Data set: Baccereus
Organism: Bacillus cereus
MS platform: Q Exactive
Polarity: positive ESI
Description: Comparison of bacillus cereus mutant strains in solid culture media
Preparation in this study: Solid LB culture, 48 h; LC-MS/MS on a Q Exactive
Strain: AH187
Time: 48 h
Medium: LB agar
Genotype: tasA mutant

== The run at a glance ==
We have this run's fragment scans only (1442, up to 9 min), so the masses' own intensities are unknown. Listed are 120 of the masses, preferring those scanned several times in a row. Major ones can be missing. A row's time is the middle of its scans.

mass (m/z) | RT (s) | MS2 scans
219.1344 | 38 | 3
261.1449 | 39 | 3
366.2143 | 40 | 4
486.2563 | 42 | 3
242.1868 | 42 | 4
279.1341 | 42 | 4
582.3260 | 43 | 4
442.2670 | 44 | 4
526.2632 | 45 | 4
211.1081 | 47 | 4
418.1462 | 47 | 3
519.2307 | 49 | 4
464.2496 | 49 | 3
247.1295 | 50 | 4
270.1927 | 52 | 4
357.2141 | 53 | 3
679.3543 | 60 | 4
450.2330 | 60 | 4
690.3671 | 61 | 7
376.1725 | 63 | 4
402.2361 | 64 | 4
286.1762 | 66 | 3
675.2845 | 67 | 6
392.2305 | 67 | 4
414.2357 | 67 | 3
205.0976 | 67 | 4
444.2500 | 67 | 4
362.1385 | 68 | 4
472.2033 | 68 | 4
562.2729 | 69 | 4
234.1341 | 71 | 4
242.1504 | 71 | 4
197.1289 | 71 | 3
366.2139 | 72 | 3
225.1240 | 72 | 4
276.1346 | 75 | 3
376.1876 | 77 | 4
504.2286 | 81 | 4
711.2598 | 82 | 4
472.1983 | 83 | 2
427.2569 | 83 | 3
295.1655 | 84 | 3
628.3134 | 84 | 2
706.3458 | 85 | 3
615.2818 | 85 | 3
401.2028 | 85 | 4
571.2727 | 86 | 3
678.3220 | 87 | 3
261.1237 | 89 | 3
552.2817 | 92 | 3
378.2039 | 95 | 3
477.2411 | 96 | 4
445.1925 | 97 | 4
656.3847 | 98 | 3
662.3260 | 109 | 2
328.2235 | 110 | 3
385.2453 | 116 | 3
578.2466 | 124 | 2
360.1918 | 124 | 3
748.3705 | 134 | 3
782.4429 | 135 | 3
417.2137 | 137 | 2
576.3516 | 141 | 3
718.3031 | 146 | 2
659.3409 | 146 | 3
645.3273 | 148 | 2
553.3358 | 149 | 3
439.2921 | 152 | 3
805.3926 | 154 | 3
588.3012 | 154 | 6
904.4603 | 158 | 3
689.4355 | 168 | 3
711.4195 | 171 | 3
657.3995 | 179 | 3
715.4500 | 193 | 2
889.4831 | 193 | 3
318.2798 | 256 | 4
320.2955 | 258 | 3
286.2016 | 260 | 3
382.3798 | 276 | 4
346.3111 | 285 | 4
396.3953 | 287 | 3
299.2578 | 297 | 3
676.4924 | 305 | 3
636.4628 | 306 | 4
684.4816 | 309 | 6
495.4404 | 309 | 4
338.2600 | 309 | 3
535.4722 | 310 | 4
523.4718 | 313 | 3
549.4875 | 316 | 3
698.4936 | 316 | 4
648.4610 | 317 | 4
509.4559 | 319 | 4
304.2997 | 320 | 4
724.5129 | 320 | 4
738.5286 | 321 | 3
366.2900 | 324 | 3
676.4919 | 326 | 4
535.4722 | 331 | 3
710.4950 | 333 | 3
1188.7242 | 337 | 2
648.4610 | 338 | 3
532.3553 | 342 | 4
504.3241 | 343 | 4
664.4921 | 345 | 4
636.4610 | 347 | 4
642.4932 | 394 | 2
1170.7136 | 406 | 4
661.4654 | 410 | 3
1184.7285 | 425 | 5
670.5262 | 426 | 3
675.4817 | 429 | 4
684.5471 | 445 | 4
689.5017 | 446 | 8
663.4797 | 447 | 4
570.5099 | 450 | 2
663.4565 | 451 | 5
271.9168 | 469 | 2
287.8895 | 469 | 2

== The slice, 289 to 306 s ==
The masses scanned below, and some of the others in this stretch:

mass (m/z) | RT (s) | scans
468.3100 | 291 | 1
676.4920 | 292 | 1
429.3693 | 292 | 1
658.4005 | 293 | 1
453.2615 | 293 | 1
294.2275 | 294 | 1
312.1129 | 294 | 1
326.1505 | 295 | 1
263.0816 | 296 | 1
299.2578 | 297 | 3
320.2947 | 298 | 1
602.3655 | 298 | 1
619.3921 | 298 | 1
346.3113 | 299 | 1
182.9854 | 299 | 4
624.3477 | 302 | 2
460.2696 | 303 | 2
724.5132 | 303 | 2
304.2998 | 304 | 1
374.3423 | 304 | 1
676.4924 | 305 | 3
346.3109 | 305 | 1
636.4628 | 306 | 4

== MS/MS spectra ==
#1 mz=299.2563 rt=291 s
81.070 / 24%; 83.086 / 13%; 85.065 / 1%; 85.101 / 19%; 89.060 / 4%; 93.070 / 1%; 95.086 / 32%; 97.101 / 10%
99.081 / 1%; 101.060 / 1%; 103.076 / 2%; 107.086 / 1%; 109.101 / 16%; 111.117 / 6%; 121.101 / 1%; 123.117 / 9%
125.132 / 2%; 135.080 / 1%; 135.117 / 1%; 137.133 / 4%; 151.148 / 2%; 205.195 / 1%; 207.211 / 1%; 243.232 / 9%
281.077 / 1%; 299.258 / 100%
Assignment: Low-mass fragments fit 151.148 C11H19+, 137.133 C10H17+, 125.132 C9H17+, 123.117 C9H15+, 111.117 C8H15+, 109.101 C8H13+, 97.101 C7H13+, 95.086 C7H11+, 89.060 C4H9O2+, 85.101 C6H13+, 83.086 C6H11+, 81.070 C6H9+.

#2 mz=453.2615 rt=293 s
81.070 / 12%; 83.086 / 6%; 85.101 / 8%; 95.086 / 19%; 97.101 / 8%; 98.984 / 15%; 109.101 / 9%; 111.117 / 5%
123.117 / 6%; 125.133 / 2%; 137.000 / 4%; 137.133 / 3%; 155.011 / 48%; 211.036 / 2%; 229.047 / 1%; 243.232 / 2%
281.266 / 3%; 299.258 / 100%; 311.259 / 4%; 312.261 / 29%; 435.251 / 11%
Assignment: Best ion formula, uncertain: C21H42O8P+.
Annotated peaks: 81.070: C6H9+ | 83.086: C6H11+ | 85.101: C6H13+ | 95.086: C7H11+ | 97.101: C7H13+ | 98.984: H4O4P+ | 109.101: C8H13+ | 111.117: C8H15+ | 123.117: C9H15+ | 155.011: C3H8O5P+ | 299.258: C18H35O3+ | 311.259: C19H35O3+ | 435.251: C21H40O7P+ loss of H2O

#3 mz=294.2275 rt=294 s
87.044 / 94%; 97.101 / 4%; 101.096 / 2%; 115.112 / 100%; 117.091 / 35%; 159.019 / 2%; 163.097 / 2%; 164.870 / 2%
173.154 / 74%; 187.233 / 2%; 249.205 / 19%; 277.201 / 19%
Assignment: Ion C14H32NO5+, likely [M+NH4]+ of C14H28O5; structure open.
Annotated peaks: 87.044: C4H7O2+ | 97.101: C7H13+ | 115.112: C7H15O+ | 117.091: C6H13O2+ | 173.154: C10H21O2+ | 249.205: C13H29O4+ loss of CH3NO | 277.201: C14H29O5+ loss of NH3
Candidates for C14H28O5 [M+NH4]+, with the chance of each: 2-[2-(2-butoxypropoxy)propoxy]propyl formate, CCCCOC(C)COC(C)COC(C)COC=O 0.09 | CCCCOCC(C)OCC(C)OCC(C)OC=O (in silico) 0.07 | CCCCOCCCOCCCOCCCOC=O (in silico) 0.03 | 2-[2-(2-butan-2-yloxypropoxy)propoxy]propyl formate, CCC(C)OC(C)COC(C)COC(C)COC=O 0.03 | other 0.78

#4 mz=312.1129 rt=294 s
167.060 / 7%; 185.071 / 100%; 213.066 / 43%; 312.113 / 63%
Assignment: Ion C20H14N3O+, likely [M+H]+ of C20H13N3O; structure open.
Annotated peaks: 167.060: C11H7N2+ | 185.071: C11H9N2O+ | 312.113: precursor
Candidates for C20H13N3O [M+H]+, with the chance of each: (1H-Indol-3-yl)(9H-pyrido[3,4-b]indol-1-yl)methanone, O=C(c1c[nH]c2ccccc12)c1nccc2c1[nH]c1ccccc12 0.16 | Marinoquinoline F, O=C(c1c[nH]c2ccccc12)c1nc2ccccc2c2cc[nH]c12 0.10 | other 0.74

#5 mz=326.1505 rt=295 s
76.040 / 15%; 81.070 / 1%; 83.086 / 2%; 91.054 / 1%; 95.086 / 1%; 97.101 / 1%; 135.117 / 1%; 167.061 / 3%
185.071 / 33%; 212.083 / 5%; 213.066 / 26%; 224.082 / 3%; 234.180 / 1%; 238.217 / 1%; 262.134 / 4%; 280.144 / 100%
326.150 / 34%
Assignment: Ion C18H20N3O3+, likely [M+H]+ of C18H19N3O3; structure open.
Annotated peaks: 76.040: C2H6NO2+ | 185.071: C11H9N2O+ | 212.083: C12H10N3O+ | 213.066: C12H9N2O2+ | 262.134: C17H16N3+ loss of CH2O2 + H2O | 280.144: C17H18N3O+ loss of CH2O2 | 326.150: precursor
Candidates for C18H19N3O3 [M+H]+, with the chance of each: CCC(C)C(NC(=O)c1cc2c(cn1)[nH]c1ccccc12)C(=O)O 0.05 | CC(C)CC(NC(=O)c1nccc2c1[nH]c1ccccc12)C(=O)O (in silico) 0.04 | CC(C)CC(NC(=O)c1cc2c(cn1)[nH]c1ccccc12)C(=O)O 0.03 | other 0.88

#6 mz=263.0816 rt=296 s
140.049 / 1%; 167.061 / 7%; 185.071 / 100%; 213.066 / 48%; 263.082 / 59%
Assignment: The ion is C16H11N2O2+.

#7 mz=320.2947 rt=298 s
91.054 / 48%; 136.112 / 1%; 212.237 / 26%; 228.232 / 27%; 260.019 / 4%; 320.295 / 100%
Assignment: Ion C21H38NO+, likely [M]+ of C21H38NO; structure open.
Annotated peaks: 91.054: C7H7+ | 212.237: C14H30N+ | 228.232: C14H30NO+ loss of C7H8 | 320.295: precursor

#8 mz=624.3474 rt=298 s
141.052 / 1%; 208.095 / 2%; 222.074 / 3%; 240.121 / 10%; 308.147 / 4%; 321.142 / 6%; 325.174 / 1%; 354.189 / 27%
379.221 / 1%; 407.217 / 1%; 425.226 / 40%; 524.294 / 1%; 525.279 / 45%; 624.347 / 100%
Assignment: Ion C29H51N3NaO10+, likely [M+Na]+ of C29H51N3O10; structure open.
Annotated peaks: 208.095: C9H15NNaO3+ | 222.074: C9H13NNaO4+ | 240.121: C10H19NNaO4+ | 321.142: C14H22N2NaO5+ | 354.189: C16H29NNaO6+ | 425.226: C19H34N2NaO7+ | 525.279: C24H42N2NaO9+ loss of C5H9NO | 624.347: precursor

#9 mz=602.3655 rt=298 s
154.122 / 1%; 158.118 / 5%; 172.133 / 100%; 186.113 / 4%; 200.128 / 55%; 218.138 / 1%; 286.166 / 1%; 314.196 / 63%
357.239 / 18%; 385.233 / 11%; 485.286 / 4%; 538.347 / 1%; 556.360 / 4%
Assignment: Comes out with scan 8, and together they fit one molecule, C29H51N3O10, as [M+Na]+ there and [M+H]+ here. The ion is then C29H52N3O10+.
Annotated peaks: 158.118: C8H16NO2+ | 172.133: C9H18NO2+ | 186.113: C9H16NO3+ | 200.128: C10H18NO3+ | 314.196: C16H28NO5+ | 357.239: C18H33N2O5+ | 385.233: C19H33N2O6+

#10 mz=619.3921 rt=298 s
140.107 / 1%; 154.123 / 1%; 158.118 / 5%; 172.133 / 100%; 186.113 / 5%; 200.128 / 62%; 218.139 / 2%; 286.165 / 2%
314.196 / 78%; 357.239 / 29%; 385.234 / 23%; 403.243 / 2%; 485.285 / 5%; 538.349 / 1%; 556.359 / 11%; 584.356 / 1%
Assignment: Appears at about the same time as scan 8, and the two masses fit one molecule, C29H51N3O10, as [M+Na]+ there and [M+NH4]+ here. That would make the ion C29H55N4O10+.
Annotated peaks: 158.118: C8H16NO2+ | 172.133: C9H18NO2+ | 186.113: C9H16NO3+ | 200.128: C10H18NO3+ | 314.196: C16H28NO5+ | 357.239: C18H33N2O5+ | 385.234: C19H33N2O6+ | 485.285: C24H41N2O8+ | 556.359: C28H50N3O8+ loss of CH5NO2

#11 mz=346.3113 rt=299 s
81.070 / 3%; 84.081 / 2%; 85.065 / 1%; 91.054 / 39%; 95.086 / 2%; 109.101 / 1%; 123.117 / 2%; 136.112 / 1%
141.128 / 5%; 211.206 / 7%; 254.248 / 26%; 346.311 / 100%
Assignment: Ion C23H40NO+, likely [M]+ of C23H40NO; structure open.
Annotated peaks: 81.070: C6H9+ | 84.081: C5H10N+ | 91.054: C7H7+ | 95.086: C7H11+ | 123.117: C9H15+ | 141.128: C9H17O+ | 211.206: C14H27O+ | 254.248: C16H32NO+ loss of C7H8 | 346.311: precursor
Candidates for C23H40NO [M]+, with the chance of each: CC(=O)CCCCCCCCCCCC[N+](C)(C)Cc1ccccc1 0.06 | CCCCCCCCCCCC(=O)CC[N+](C)(C)Cc1ccccc1 (in silico) 0.04 | CCCCCCCCC(=O)CCCCC[N+](C)(C)Cc1ccccc1 (in silico) 0.03 | other 0.87

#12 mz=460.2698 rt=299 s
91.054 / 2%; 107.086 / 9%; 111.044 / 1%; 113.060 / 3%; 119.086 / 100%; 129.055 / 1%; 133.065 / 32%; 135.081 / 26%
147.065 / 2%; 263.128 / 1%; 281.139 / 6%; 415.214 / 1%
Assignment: Best ion formula, uncertain: C26H38NO6+. A better scan would help confirm this.
Annotated peaks: 107.086: C8H11+ | 119.086: C9H11+ | 133.065: C9H9O+ | 135.081: C9H11O+ | 281.139: C15H21O5+

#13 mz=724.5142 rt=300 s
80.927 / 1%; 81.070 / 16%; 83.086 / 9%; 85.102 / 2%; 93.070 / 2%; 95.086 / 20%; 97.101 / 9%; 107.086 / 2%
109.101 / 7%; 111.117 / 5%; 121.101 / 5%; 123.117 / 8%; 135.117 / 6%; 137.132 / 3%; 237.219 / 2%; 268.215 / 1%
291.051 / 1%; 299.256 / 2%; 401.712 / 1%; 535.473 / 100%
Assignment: Lipid: PG 31:1 (C37H71O10P, [M+NH4]+).
Annotated peaks: 81.070: C6H9+ | 83.086: C6H11+ | 95.086: C7H11+ | 97.101: C7H13+ | 109.101: C8H13+ | 111.117: C8H15+ | 121.101: C9H13+ | 123.117: C9H15+ | 135.117: C10H15+ | 535.473: C34H63O4+

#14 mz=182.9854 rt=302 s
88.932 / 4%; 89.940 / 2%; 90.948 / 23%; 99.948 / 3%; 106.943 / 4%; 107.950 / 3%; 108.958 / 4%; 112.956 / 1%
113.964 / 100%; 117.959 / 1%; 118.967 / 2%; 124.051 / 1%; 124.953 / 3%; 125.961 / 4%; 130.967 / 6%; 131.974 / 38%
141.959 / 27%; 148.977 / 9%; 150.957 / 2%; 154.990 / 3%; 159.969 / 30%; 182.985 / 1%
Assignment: Reads as iron adduct ion (FeC5H7N2O2+).

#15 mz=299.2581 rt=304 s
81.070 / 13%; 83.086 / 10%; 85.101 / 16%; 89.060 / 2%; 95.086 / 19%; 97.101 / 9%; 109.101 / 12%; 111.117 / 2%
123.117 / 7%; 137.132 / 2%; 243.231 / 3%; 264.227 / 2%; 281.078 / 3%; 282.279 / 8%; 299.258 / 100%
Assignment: The ion is C18H35O3+.
Annotated peaks: 81.070: C6H9+ | 83.086: C6H11+ | 85.101: C6H13+ | 95.086: C7H11+ | 97.101: C7H13+ | 109.101: C8H13+ | 111.117: C8H15+ | 123.117: C9H15+ | 137.132: C10H17+ | 243.231: C15H31O2+ loss of C3H4O | 299.258: precursor

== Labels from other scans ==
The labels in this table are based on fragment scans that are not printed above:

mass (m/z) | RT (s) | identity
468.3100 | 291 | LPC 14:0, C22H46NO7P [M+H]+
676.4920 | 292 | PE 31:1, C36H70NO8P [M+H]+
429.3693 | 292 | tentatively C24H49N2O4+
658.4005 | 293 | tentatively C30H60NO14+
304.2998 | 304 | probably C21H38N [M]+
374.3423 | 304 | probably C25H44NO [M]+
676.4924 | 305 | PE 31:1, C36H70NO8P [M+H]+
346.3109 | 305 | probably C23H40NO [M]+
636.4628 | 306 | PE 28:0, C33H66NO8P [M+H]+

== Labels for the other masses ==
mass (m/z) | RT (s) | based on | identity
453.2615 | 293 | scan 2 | tentatively C21H42O8P+
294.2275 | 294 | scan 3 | probably C14H28O5 [M+NH4]+
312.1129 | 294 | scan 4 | probably C20H13N3O [M+H]+
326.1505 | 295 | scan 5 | probably C18H19N3O3 [M+H]+
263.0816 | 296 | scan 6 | probably C16H11N2O2+
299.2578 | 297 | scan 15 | C18H35O3+
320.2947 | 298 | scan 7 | probably C21H38NO [M]+
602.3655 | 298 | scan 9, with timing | probably [M+H]+ of the molecule that gives 619.3921 (C29H51N3O10)
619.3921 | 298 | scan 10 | probably C29H51N3O10 [M+NH4]+
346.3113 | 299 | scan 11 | probably C23H40NO [M]+
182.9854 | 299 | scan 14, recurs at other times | probably an iron adduct ion (perhaps background, or a peak's tail)
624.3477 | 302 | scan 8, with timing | probably [M+Na]+ of the molecule that gives 619.3921 (C29H51N3O10)
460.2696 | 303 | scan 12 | tentatively C26H38NO6+
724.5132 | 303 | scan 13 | PG 31:1 or its isomer BMP, C37H71O10P [M+NH4]+

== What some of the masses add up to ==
- At 298 s, 3 masses probably come from one molecule, C29H51N3O10: 619.3921 [M+NH4]+, 602.3655 [M+H]+ and 624.3477 [M+Na]+.